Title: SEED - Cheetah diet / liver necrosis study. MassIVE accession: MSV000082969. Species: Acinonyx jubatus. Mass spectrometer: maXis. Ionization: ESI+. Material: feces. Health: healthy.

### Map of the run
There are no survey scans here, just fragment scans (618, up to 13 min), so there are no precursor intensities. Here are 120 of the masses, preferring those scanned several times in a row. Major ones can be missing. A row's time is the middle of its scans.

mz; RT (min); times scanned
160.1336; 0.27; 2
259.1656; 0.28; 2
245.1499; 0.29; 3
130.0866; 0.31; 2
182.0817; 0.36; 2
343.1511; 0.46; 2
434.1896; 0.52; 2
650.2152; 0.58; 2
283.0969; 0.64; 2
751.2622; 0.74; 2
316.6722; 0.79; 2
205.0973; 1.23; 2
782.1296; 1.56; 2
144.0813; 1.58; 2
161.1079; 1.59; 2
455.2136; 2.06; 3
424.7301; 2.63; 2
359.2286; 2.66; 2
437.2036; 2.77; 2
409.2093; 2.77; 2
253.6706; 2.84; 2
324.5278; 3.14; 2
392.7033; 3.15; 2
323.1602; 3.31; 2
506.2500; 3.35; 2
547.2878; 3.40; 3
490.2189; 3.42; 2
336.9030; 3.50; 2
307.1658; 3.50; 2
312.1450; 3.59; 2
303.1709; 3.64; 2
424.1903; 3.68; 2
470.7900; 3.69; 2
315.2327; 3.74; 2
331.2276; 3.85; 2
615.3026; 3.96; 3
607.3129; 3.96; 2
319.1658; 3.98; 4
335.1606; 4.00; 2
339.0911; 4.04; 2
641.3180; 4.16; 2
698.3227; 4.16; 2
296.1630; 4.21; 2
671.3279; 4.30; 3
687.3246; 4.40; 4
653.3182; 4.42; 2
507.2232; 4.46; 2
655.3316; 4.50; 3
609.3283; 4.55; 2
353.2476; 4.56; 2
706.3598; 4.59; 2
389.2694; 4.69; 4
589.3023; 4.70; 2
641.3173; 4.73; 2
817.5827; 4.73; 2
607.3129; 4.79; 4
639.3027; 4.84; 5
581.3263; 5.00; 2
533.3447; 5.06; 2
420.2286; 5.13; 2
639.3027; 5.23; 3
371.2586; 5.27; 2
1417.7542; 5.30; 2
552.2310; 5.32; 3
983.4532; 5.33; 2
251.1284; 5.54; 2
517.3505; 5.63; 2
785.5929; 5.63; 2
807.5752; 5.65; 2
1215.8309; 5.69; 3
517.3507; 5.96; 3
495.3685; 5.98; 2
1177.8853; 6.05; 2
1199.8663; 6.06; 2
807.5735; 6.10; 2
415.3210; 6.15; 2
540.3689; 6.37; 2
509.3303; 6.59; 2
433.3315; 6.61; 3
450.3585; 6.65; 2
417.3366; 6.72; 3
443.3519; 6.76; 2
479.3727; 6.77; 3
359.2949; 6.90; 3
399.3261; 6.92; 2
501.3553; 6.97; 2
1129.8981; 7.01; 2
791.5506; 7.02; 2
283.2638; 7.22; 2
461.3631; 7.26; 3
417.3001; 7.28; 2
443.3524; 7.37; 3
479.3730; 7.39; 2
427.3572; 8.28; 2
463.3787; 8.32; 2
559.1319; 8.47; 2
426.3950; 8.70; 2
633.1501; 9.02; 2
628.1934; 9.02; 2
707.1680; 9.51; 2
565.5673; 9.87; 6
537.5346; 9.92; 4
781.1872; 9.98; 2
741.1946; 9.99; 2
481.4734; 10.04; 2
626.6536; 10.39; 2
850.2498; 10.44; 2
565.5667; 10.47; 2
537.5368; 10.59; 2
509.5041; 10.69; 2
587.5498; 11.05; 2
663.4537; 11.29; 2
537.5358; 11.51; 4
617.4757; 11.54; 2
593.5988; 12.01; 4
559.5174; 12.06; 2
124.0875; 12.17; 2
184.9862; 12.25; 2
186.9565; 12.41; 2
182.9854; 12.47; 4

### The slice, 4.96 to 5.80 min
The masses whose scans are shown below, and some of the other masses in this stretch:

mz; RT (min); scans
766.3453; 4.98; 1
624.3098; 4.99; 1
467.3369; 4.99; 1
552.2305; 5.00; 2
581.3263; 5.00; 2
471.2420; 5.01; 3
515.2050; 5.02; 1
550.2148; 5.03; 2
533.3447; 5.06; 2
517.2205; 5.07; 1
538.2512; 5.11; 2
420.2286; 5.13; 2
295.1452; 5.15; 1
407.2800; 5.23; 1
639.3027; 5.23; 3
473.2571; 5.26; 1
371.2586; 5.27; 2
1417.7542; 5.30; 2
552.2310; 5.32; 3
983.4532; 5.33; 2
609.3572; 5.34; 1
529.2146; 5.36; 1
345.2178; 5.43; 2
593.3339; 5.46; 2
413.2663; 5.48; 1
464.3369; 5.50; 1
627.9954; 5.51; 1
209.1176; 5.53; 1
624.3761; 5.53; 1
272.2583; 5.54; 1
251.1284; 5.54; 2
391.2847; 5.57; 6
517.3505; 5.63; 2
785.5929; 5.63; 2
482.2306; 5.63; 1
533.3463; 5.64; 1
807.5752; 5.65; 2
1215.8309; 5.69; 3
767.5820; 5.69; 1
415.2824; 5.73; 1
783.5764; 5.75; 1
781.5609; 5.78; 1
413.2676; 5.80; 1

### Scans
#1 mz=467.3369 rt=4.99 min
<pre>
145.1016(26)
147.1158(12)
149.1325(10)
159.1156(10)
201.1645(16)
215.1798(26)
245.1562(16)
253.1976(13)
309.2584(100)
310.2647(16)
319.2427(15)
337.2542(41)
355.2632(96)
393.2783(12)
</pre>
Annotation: Best ion formula, uncertain: C27H47O6+. Class: Steroids and steroid derivatives.
Fragment ions: m/z 145.1016 C11H13+ | m/z 149.1325 C11H17+ | m/z 201.1645 C15H21+ | m/z 215.1798 C16H23+ | m/z 319.2427 C24H31+ | m/z 337.2542 C24H33O+ | m/z 355.2632 C24H35O2+
Possible structures for C27H46O6 [M+H]+ (probability): CC(CCC(=O)OCCCO)C1CCC2C3C(O)CC4CC(O)CCC4(C)C3CC(O)C12C, p=0.26 | COCCOC(=O)CCC(C)C1CCC2C3C(O)CC4CC(O)CCC4(C)C3CC(O)C12C, p=0.06 | CC(CCC(=O)OCC(O)CO)C1CCC2C3C(O)CC4CC(O)CCC4(C)C3CCC12C (in silico), p=0.03 | something else, p=0.65

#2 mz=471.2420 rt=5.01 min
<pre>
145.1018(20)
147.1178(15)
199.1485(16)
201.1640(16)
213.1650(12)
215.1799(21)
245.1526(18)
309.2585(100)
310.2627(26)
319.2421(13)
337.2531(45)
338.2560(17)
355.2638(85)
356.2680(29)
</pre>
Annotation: Likely formula C24H38O7S ([M+H]+, ion C24H39O7S+).

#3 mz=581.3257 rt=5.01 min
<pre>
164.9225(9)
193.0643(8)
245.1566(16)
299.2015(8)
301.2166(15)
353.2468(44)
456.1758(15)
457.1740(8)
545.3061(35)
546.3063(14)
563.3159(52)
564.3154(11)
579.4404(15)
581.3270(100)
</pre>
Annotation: Precursor loses H2O to 563.3159, 2 H2O to 545.3061. No confident formula. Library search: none.

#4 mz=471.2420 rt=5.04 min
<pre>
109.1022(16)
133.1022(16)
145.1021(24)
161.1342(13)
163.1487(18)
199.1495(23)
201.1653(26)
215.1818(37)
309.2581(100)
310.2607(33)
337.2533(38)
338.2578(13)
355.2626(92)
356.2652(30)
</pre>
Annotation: Likely formula C24H38O7S ([M+H]+, ion C24H39O7S+).

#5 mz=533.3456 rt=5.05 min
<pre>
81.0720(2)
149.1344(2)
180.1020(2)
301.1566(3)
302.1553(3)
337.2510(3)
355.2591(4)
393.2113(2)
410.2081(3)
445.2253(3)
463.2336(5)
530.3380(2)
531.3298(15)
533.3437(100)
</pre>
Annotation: Best ion formula, uncertain: C29H50NaO7+.

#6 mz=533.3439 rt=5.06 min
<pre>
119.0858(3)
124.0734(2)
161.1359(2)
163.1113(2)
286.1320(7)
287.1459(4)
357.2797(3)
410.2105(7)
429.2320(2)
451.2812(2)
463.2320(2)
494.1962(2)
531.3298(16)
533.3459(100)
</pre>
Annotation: Small ions: 119.0858 C9H11+. No confident formula. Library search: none.

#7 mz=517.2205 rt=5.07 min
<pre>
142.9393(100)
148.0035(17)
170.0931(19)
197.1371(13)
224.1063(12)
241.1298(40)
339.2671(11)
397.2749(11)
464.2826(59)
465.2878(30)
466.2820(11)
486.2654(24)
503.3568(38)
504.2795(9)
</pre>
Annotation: Small ions: 170.0931 C7H12N3O2+. No confident formula. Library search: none.

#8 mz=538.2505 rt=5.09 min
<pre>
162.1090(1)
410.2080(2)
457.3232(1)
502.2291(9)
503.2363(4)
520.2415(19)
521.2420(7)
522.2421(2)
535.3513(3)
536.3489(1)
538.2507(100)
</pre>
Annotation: Best ion formula, uncertain: C30H34F2N3O4+. A better scan would help confirm this.
Fragment ions: m/z 162.1090 C8H14F2N+ | m/z 410.2080 C23H28N3O4+ | m/z 502.2291 C30H31FN2O4+• | m/z 503.2363 C30H32FN2O4+ loss of H2FN | m/z 520.2415 C30H32F2N3O3+ loss of H2O | m/z 538.2507 precursor
Possible structures for C30H33F2N3O4 [M+H]+ (probability): CC(C)(O)c1ccc(CN2CCC(c3ccc4ncc(C5CCC(=O)NC5=O)cc4c3F)C(C)(O)C2)cc1F, p=0.23 | Cc1cccc(C(F)F)c1Oc1ccc(C(C)(C)O)cc1-c1cn(C)c(=O)c2[nH]c(C(=O)NC(C)(C)C)cc12, p=0.05 | something else, p=0.72

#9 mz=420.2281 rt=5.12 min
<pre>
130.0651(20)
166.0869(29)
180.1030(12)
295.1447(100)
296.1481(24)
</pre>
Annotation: Best ion formula, uncertain: C25H30N3O3+.
Fragment ions: m/z 130.0651 C9H8N+ | m/z 166.0869 C9H12NO2+ | m/z 180.1030 C10H14NO2+ | m/z 295.1447 C18H19N2O2+

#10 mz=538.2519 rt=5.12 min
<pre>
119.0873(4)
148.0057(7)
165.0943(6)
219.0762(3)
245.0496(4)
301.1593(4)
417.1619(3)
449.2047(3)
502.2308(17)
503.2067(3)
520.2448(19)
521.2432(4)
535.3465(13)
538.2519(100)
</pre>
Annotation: Best ion formula, uncertain: C30H34F2N3O4+. A better scan would help confirm this.
Fragment ions: m/z 119.0873 C6H12FO+ | m/z 219.0762 C11H11N2O3+ | m/z 301.1593 C22H21O+ | m/z 502.2308 C30H30F2N3O2+ loss of 2 H2O | m/z 520.2448 C30H32F2N3O3+ loss of H2O | m/z 538.2519 precursor
Possible structures for C30H33F2N3O4 [M+H]+ (probability): CC(C)(O)c1ccc(CN2CCC(c3ccc4ncc(C5CCC(=O)NC5=O)cc4c3F)C(C)(O)C2)cc1F, p=0.26 | Cc1cccc(C(F)F)c1Oc1ccc(C(C)(C)O)cc1-c1cn(C)c(=O)c2[nH]c(C(=O)NC(C)(C)C)cc12, p=0.06 | Cc1cc(F)cc(C)c1Oc1ccc(C(C)(O)CF)cc1-c1cn(C)c(=O)c2[nH]c(C(=O)NC(C)(C)C)cc12, p=0.03 | something else, p=0.65

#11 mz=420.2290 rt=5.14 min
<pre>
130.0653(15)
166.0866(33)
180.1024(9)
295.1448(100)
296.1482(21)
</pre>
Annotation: Best ion formula, uncertain: C25H30N3O3+.
Fragment ions: m/z 130.0653 C9H8N+ | m/z 166.0866 C9H12NO2+ | m/z 180.1024 C10H14NO2+ | m/z 295.1448 C18H19N2O2+

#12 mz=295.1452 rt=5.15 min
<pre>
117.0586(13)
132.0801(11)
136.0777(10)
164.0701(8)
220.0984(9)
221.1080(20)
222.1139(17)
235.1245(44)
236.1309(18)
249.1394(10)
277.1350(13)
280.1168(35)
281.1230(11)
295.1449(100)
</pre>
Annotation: Precursor loses H2O to 277.1350, CH2O2 to 249.1394, C2H4O2 to 235.1245. No confident formula. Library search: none.

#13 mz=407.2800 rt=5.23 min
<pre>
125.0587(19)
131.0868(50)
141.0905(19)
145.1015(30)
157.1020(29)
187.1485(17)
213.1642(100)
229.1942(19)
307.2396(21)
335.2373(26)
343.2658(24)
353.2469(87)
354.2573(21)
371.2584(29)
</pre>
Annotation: Likely formula C24H38O5 ([M+H]+, ion C24H39O5+). Class: Steroids and steroid derivatives.
Fragment ions: m/z 131.0868 C10H11+ | m/z 145.1015 C11H13+ | m/z 157.1020 C12H13+ | m/z 187.1485 C14H19+ | m/z 213.1642 C16H21+ | m/z 335.2373 C24H31O+ | m/z 343.2658 C23H35O2+ loss of CH2O2 + H2O | m/z 354.2573 C24H34O2+• | m/z 371.2584 C24H35O3+ loss of 2 H2O
Possible structures for C24H38O5 [M+H]+ (probability): CC(CCC(=O)O)C1CCC2C3C(=CC(O)C12C)C1(C)CCC(O)CC1CC3O, p=0.10 | 3alpha,12beta-Dihydroxy-11-oxo-5beta-cholan-24-oic Acid, CC(CCC(=O)O)C1CCC2C3CCC4CC(O)CCC4(C)C3C(=O)C(O)C12C, p=0.06 | CC(CCC(=O)O)C1CCC2C3C(O)CC4CC(O)CCC4(C)C3C(=O)CC12C, p=0.03 | something else, p=0.81

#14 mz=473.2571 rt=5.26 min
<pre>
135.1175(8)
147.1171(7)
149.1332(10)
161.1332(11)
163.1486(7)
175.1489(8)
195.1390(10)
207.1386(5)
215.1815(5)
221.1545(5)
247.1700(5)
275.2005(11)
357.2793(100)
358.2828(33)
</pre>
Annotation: Ion formula C24H41O7S+; adduct and structure open.

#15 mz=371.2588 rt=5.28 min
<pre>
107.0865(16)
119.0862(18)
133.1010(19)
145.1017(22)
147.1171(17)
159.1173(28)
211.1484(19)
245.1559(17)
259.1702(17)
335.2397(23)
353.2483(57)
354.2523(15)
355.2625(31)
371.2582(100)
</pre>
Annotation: Appears at about the same time as scan 13, and together they fit one molecule, C24H38O5, as [M+H]+ there and [M+H-2H2O]+ here. So this ion is probably C24H35O3+.
Fragment ions: m/z 107.0865 C8H11+ | m/z 119.0862 C9H11+ | m/z 133.1010 C10H13+ | m/z 145.1017 C11H13+ | m/z 147.1171 C11H15+ | m/z 159.1173 C12H15+ | m/z 211.1484 C16H19+ | m/z 259.1702 C17H23O2+ | m/z 353.2483 C24H33O2+ loss of H2O | m/z 371.2582 precursor
Possible structures for C24H38O5 [M+H-2H2O]+ (probability): 3beta,7alpha,12alpha-Trihydroxychol-5-en-24-oic Acid, CC(CCC(=O)O)C1CCC2C3C(O)C=C4CC(O)CCC4(C)C3CC(O)C12C, p=0.11 | something else, p=0.89

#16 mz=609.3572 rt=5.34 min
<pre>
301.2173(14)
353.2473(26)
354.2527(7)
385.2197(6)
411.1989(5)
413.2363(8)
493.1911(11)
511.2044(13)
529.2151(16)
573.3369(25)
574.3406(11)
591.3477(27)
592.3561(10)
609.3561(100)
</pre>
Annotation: Precursor loses H2O to 591.3477, 2 H2O to 573.3369. No confident formula. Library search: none.

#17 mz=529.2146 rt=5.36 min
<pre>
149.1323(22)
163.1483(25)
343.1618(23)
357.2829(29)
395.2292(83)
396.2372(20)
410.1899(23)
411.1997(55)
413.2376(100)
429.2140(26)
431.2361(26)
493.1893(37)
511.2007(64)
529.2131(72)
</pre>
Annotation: Small ions: 163.1483 C12H19+, 149.1323 C11H17+. No confident formula. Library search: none.

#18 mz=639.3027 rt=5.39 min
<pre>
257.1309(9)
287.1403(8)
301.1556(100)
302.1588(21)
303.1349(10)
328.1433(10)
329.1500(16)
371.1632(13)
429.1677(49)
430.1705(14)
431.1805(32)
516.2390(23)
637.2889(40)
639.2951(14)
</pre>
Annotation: Ranked ion formulas (unconfirmed): C33H43N4O9+, score 0.18. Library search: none.

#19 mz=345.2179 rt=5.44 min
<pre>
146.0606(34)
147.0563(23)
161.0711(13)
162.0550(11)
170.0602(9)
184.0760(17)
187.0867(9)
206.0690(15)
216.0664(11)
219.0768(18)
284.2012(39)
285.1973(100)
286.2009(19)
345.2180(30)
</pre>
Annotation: Likely formula C20H28N2O3 ([M+H]+, ion C20H29N2O3+).
Fragment ions: m/z 146.0606 C9H8NO+ | m/z 147.0563 C8H7N2O+ | m/z 161.0711 C9H9N2O+ | m/z 162.0550 C9H8NO2+ | m/z 170.0602 C11H8NO+ | m/z 184.0760 C12H10NO+ | m/z 187.0867 C11H11N2O+ | m/z 206.0690 C10H10N2O3+• | m/z 216.0664 C12H10NO3+ | m/z 219.0768 C11H11N2O3+ | m/z 284.2012 C19H26NO+ loss of CH3NO2 | m/z 285.1973 C18H25N2O+ loss of C2H4O2 | m/z 345.2180 precursor

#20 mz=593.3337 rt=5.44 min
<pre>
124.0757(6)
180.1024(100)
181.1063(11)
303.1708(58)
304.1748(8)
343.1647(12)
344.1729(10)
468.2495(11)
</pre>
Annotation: Tentatively Urobilinogen, CCC1=C(C)C(Cc2[nH]c(Cc3[nH]c(CC4NC(=O)C(C)=C4CC)c(C)c3CCC(=O)O)c(CCC(=O)O)c2C)NC1=O (C33H44N4O6, [M+H]+). Class: Tetrapyrroles and derivatives.
Fragment ions: m/z 124.0757 C7H10NO+ | m/z 180.1024 C10H14NO2+ | m/z 303.1708 C17H23N2O3+ | m/z 344.1729 C19H24N2O4+• | m/z 468.2495 C26H34N3O5+
Possible structures for C33H44N4O6 [M+H]+ (probability): Urobilinogen, CCC1=C(C)C(Cc2[nH]c(Cc3[nH]c(CC4NC(=O)C(C)=C4CC)c(C)c3CCC(=O)O)c(CCC(=O)O)c2C)NC1=O, p=0.69 | CCC1=C(C)C(Cc2[nH]c(Cc3[nH]c(CC4NC(=O)C(CC)=C4C)c(C)c3CCC(=O)O)c(CCC(=O)O)c2C)NC1=O, p=0.06 | something else, p=0.25

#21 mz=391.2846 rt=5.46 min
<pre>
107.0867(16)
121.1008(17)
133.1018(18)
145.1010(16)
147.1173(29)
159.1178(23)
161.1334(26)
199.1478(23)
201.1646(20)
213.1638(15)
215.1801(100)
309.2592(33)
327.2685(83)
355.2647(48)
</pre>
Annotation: 12-Ketolithocholic acid, C24H38O4, [M+H]+, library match (level 2). SMILES CC(CCC(=O)O)C1CCC2C3CCC4CC(O)CCC4(C)C3CC(=O)C12C. Compound class: Lipids and lipid-like molecules > Steroids and steroid derivatives.
Fragment ions: m/z 107.0867 C8H11+ | m/z 121.1008 C9H13+ | m/z 133.1018 C10H13+ | m/z 145.1010 C11H13+ | m/z 147.1173 C11H15+ | m/z 159.1178 C12H15+ | m/z 161.1334 C12H17+ | m/z 201.1646 C15H21+ | m/z 213.1638 C16H21+ | m/z 215.1801 C16H23+ | m/z 309.2592 C23H33+ | m/z 327.2685 C23H35O+ loss of CH2O2 + H2O | m/z 355.2647 C24H35O2+ loss of 2 H2O

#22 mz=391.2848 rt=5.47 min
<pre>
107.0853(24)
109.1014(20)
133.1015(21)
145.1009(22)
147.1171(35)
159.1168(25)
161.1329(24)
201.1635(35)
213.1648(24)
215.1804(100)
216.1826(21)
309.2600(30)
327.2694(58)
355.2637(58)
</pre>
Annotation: [M+H]+ of 12-Ketolithocholic acid (C24H38O4); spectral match. CC(CCC(=O)O)C1CCC2C3CCC4CC(O)CCC4(C)C3CC(=O)C12C A positional isomer or stereoisomer could give the same spectrum. Belongs to Lipids and lipid-like molecules > Steroids and steroid derivatives.
Fragment ions: m/z 107.0853 C8H11+ | m/z 109.1014 C8H13+ | m/z 133.1015 C10H13+ | m/z 145.1009 C11H13+ | m/z 147.1171 C11H15+ | m/z 159.1168 C12H15+ | m/z 161.1329 C12H17+ | m/z 213.1648 C16H21+ | m/z 215.1804 C16H23+ | m/z 309.2600 C23H33+ | m/z 327.2694 C23H35O+ loss of CH2O2 + H2O | m/z 355.2637 C24H35O2+ loss of 2 H2O

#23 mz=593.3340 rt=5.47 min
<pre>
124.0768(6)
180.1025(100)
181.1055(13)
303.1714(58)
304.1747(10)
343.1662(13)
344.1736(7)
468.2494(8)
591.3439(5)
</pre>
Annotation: Tentatively Urobilinogen, CCC1=C(C)C(Cc2[nH]c(Cc3[nH]c(CC4NC(=O)C(C)=C4CC)c(C)c3CCC(=O)O)c(CCC(=O)O)c2C)NC1=O (C33H44N4O6, [M+H]+). Class: Tetrapyrroles and derivatives.
Fragment ions: m/z 124.0768 C7H10NO+ | m/z 180.1025 C10H14NO2+ | m/z 303.1714 C17H23N2O3+ | m/z 343.1662 C19H23N2O4+ | m/z 468.2494 C26H34N3O5+
Possible structures for C33H44N4O6 [M+H]+ (probability): Urobilinogen, CCC1=C(C)C(Cc2[nH]c(Cc3[nH]c(CC4NC(=O)C(C)=C4CC)c(C)c3CCC(=O)O)c(CCC(=O)O)c2C)NC1=O, p=0.65 | CCC1=C(C)C(Cc2[nH]c(Cc3[nH]c(CC4NC(=O)C(CC)=C4C)c(C)c3CCC(=O)O)c(CCC(=O)O)c2C)NC1=O, p=0.06 | something else, p=0.29

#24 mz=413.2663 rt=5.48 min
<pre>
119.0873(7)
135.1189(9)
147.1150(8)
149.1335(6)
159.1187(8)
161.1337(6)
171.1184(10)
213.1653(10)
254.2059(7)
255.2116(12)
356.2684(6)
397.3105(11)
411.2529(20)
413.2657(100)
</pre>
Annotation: Likely formula C24H38O4 ([M+Na]+, ion C24H38NaO4+).

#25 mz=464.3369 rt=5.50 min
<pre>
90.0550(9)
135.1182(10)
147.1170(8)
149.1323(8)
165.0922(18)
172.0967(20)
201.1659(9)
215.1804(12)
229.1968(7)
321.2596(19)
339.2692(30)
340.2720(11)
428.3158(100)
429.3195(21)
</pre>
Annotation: [M+H]+ of C27H45NO5: Ala-DCA, CC(NC(=O)CCC(C)C1CCC2C3CCC4CC(O)CCC4(C)C3CC(O)C12C)C(=O)O, or an isomer much like it. Class: Steroids and steroid derivatives.
Fragment ions: m/z 90.0550 C3H8NO2+ | m/z 135.1182 C10H15+ | m/z 147.1170 C11H15+ | m/z 149.1323 C11H17+ | m/z 165.0922 C10H13O2+ | m/z 172.0967 C8H14NO3+ | m/z 215.1804 C16H23+ | m/z 229.1968 C17H25+ | m/z 321.2596 C24H33+ | m/z 339.2692 C24H35O+ | m/z 428.3158 C27H42NO3+ loss of 2 H2O

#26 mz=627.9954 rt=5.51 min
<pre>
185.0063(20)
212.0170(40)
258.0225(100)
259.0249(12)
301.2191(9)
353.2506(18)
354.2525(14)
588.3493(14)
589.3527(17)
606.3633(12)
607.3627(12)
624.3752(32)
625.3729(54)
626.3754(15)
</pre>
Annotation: No confident formula. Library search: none.

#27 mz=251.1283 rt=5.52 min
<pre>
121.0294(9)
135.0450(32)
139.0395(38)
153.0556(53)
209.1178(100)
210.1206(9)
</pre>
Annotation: Likely formula C14H18O4 ([M+H]+, ion C14H19O4+).
Fragment ions: m/z 121.0294 C7H5O2+ | m/z 135.0450 C8H7O2+ | m/z 139.0395 C7H7O3+ | m/z 153.0556 C8H9O3+ loss of C6H10O | m/z 209.1178 C12H17O3+ loss of C2H2O

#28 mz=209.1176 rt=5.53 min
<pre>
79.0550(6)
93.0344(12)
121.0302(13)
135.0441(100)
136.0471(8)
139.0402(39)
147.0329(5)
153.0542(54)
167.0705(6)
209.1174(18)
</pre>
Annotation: Likely formula C12H16O3 ([M+H]+, ion C12H17O3+).
Fragment ions: m/z 79.0550 C6H7+ | m/z 93.0344 C6H5O+ | m/z 135.0441 C8H7O2+ loss of C4H10O | m/z 139.0402 C7H7O3+ loss of C5H10 | m/z 153.0542 C8H9O3+ loss of C4H8 | m/z 167.0705 C9H11O3+ loss of C3H6 | m/z 209.1174 precursor

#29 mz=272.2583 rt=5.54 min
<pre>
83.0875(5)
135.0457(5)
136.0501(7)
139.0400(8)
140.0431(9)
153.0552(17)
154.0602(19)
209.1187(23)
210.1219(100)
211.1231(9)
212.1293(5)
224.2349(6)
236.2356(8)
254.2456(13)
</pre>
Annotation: Best ion formula, uncertain: C16H34NO2+. A better scan would help confirm this. Some main peaks are unassigned, so the spectrum may be mixed.

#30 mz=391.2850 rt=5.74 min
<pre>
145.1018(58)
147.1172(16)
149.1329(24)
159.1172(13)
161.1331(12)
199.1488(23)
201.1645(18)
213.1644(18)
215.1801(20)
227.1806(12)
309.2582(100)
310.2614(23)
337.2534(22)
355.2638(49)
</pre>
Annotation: 12-Ketolithocholic acid, C24H38O4, [M+H]+, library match (level 2). SMILES CC(CCC(=O)O)C1CCC2C3CCC4CC(O)CCC4(C)C3CC(=O)C12C Regioisomers cannot be ruled out by MS2. Class: Lipids and lipid-like molecules > Steroids and steroid derivatives.
Fragment ions: m/z 145.1018 C11H13+ | m/z 147.1172 C11H15+ | m/z 149.1329 C11H17+ | m/z 159.1172 C12H15+ | m/z 161.1331 C12H17+ | m/z 199.1488 C15H19+ | m/z 201.1645 C15H21+ | m/z 213.1644 C16H21+ | m/z 215.1801 C16H23+ | m/z 227.1806 C17H23+ | m/z 309.2582 C23H33+ | m/z 337.2534 C24H33O+ loss of 3 H2O | m/z 355.2638 C24H35O2+ loss of 2 H2O

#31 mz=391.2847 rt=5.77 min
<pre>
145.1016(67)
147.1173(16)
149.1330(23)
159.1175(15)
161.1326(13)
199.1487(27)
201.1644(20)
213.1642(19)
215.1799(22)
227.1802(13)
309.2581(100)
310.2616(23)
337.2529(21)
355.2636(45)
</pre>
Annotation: [M+H]+ of 12-Ketolithocholic acid (C24H38O4); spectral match. CC(CCC(=O)O)C1CCC2C3CCC4CC(O)CCC4(C)C3CC(=O)C12C. Belongs to Steroids and steroid derivatives.
Fragment ions: m/z 145.1016 C11H13+ | m/z 147.1173 C11H15+ | m/z 149.1330 C11H17+ | m/z 159.1175 C12H15+ | m/z 161.1326 C12H17+ | m/z 199.1487 C15H19+ | m/z 201.1644 C15H21+ | m/z 213.1642 C16H21+ | m/z 215.1799 C16H23+ | m/z 227.1802 C17H23+ | m/z 309.2581 C23H33+ | m/z 337.2529 C24H33O+ loss of 3 H2O | m/z 355.2636 C24H35O2+ loss of 2 H2O

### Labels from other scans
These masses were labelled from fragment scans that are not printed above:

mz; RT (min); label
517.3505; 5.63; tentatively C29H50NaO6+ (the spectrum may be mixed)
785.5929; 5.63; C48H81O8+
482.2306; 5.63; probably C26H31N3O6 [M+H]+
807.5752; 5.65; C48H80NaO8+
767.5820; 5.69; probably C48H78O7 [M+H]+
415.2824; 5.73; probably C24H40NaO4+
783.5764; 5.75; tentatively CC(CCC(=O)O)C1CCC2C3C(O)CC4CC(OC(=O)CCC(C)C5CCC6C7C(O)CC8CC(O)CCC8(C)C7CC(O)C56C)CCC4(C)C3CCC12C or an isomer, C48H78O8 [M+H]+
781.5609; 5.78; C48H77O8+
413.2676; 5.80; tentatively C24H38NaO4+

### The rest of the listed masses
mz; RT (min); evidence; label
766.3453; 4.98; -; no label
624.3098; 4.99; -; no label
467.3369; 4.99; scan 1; tentatively C27H47O6+
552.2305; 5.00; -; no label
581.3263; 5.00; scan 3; no label
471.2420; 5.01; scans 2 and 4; probably C24H38O7S [M+H]+
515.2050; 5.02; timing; probably [M+2Na-H]+ of the molecule that gives 471.2420 (C24H38O7S)
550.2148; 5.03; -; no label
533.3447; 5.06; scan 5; tentatively C29H50NaO7+
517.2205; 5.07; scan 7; no label
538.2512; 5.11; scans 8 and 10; tentatively C30H34F2N3O4+
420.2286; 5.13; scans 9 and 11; tentatively C25H30N3O3+
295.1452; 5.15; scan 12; no label
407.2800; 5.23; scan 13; probably C24H38O5 [M+H]+
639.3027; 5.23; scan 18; no label
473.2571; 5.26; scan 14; probably C24H41O7S+
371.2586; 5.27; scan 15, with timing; probably [M+H-2H2O]+ of the molecule that gives 407.2800 (C24H38O5)
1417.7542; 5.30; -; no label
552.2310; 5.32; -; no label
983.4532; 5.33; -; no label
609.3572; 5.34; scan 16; no label
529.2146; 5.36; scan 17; no label
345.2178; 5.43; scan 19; probably C20H28N2O3 [M+H]+
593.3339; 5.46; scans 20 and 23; tentatively Urobilinogen, C33H44N4O6 [M+H]+
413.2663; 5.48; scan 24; probably C24H38O4 [M+Na]+
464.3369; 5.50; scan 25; Ala-DCA or an isomer, C27H45NO5 [M+H]+
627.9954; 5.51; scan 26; no label
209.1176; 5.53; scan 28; probably C12H16O3 [M+H]+
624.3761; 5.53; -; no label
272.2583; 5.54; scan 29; tentatively C16H34NO2+ (the spectrum may be mixed)
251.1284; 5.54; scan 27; probably C14H18O4 [M+H]+
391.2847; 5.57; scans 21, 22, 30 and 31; putatively 12-Ketolithocholic acid, C24H38O4 [M+H]+
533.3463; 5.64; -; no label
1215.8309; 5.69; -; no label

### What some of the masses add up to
- At 5.01 min, 2 masses probably come from one molecule, C24H38O7S: 471.2420 [M+H]+ and 515.2050 [M+2Na-H]+.
- At 5.23 min, 2 masses probably come from one molecule, C24H38O5: 407.2800 [M+H]+ and 371.2586 [M+H-2H2O]+.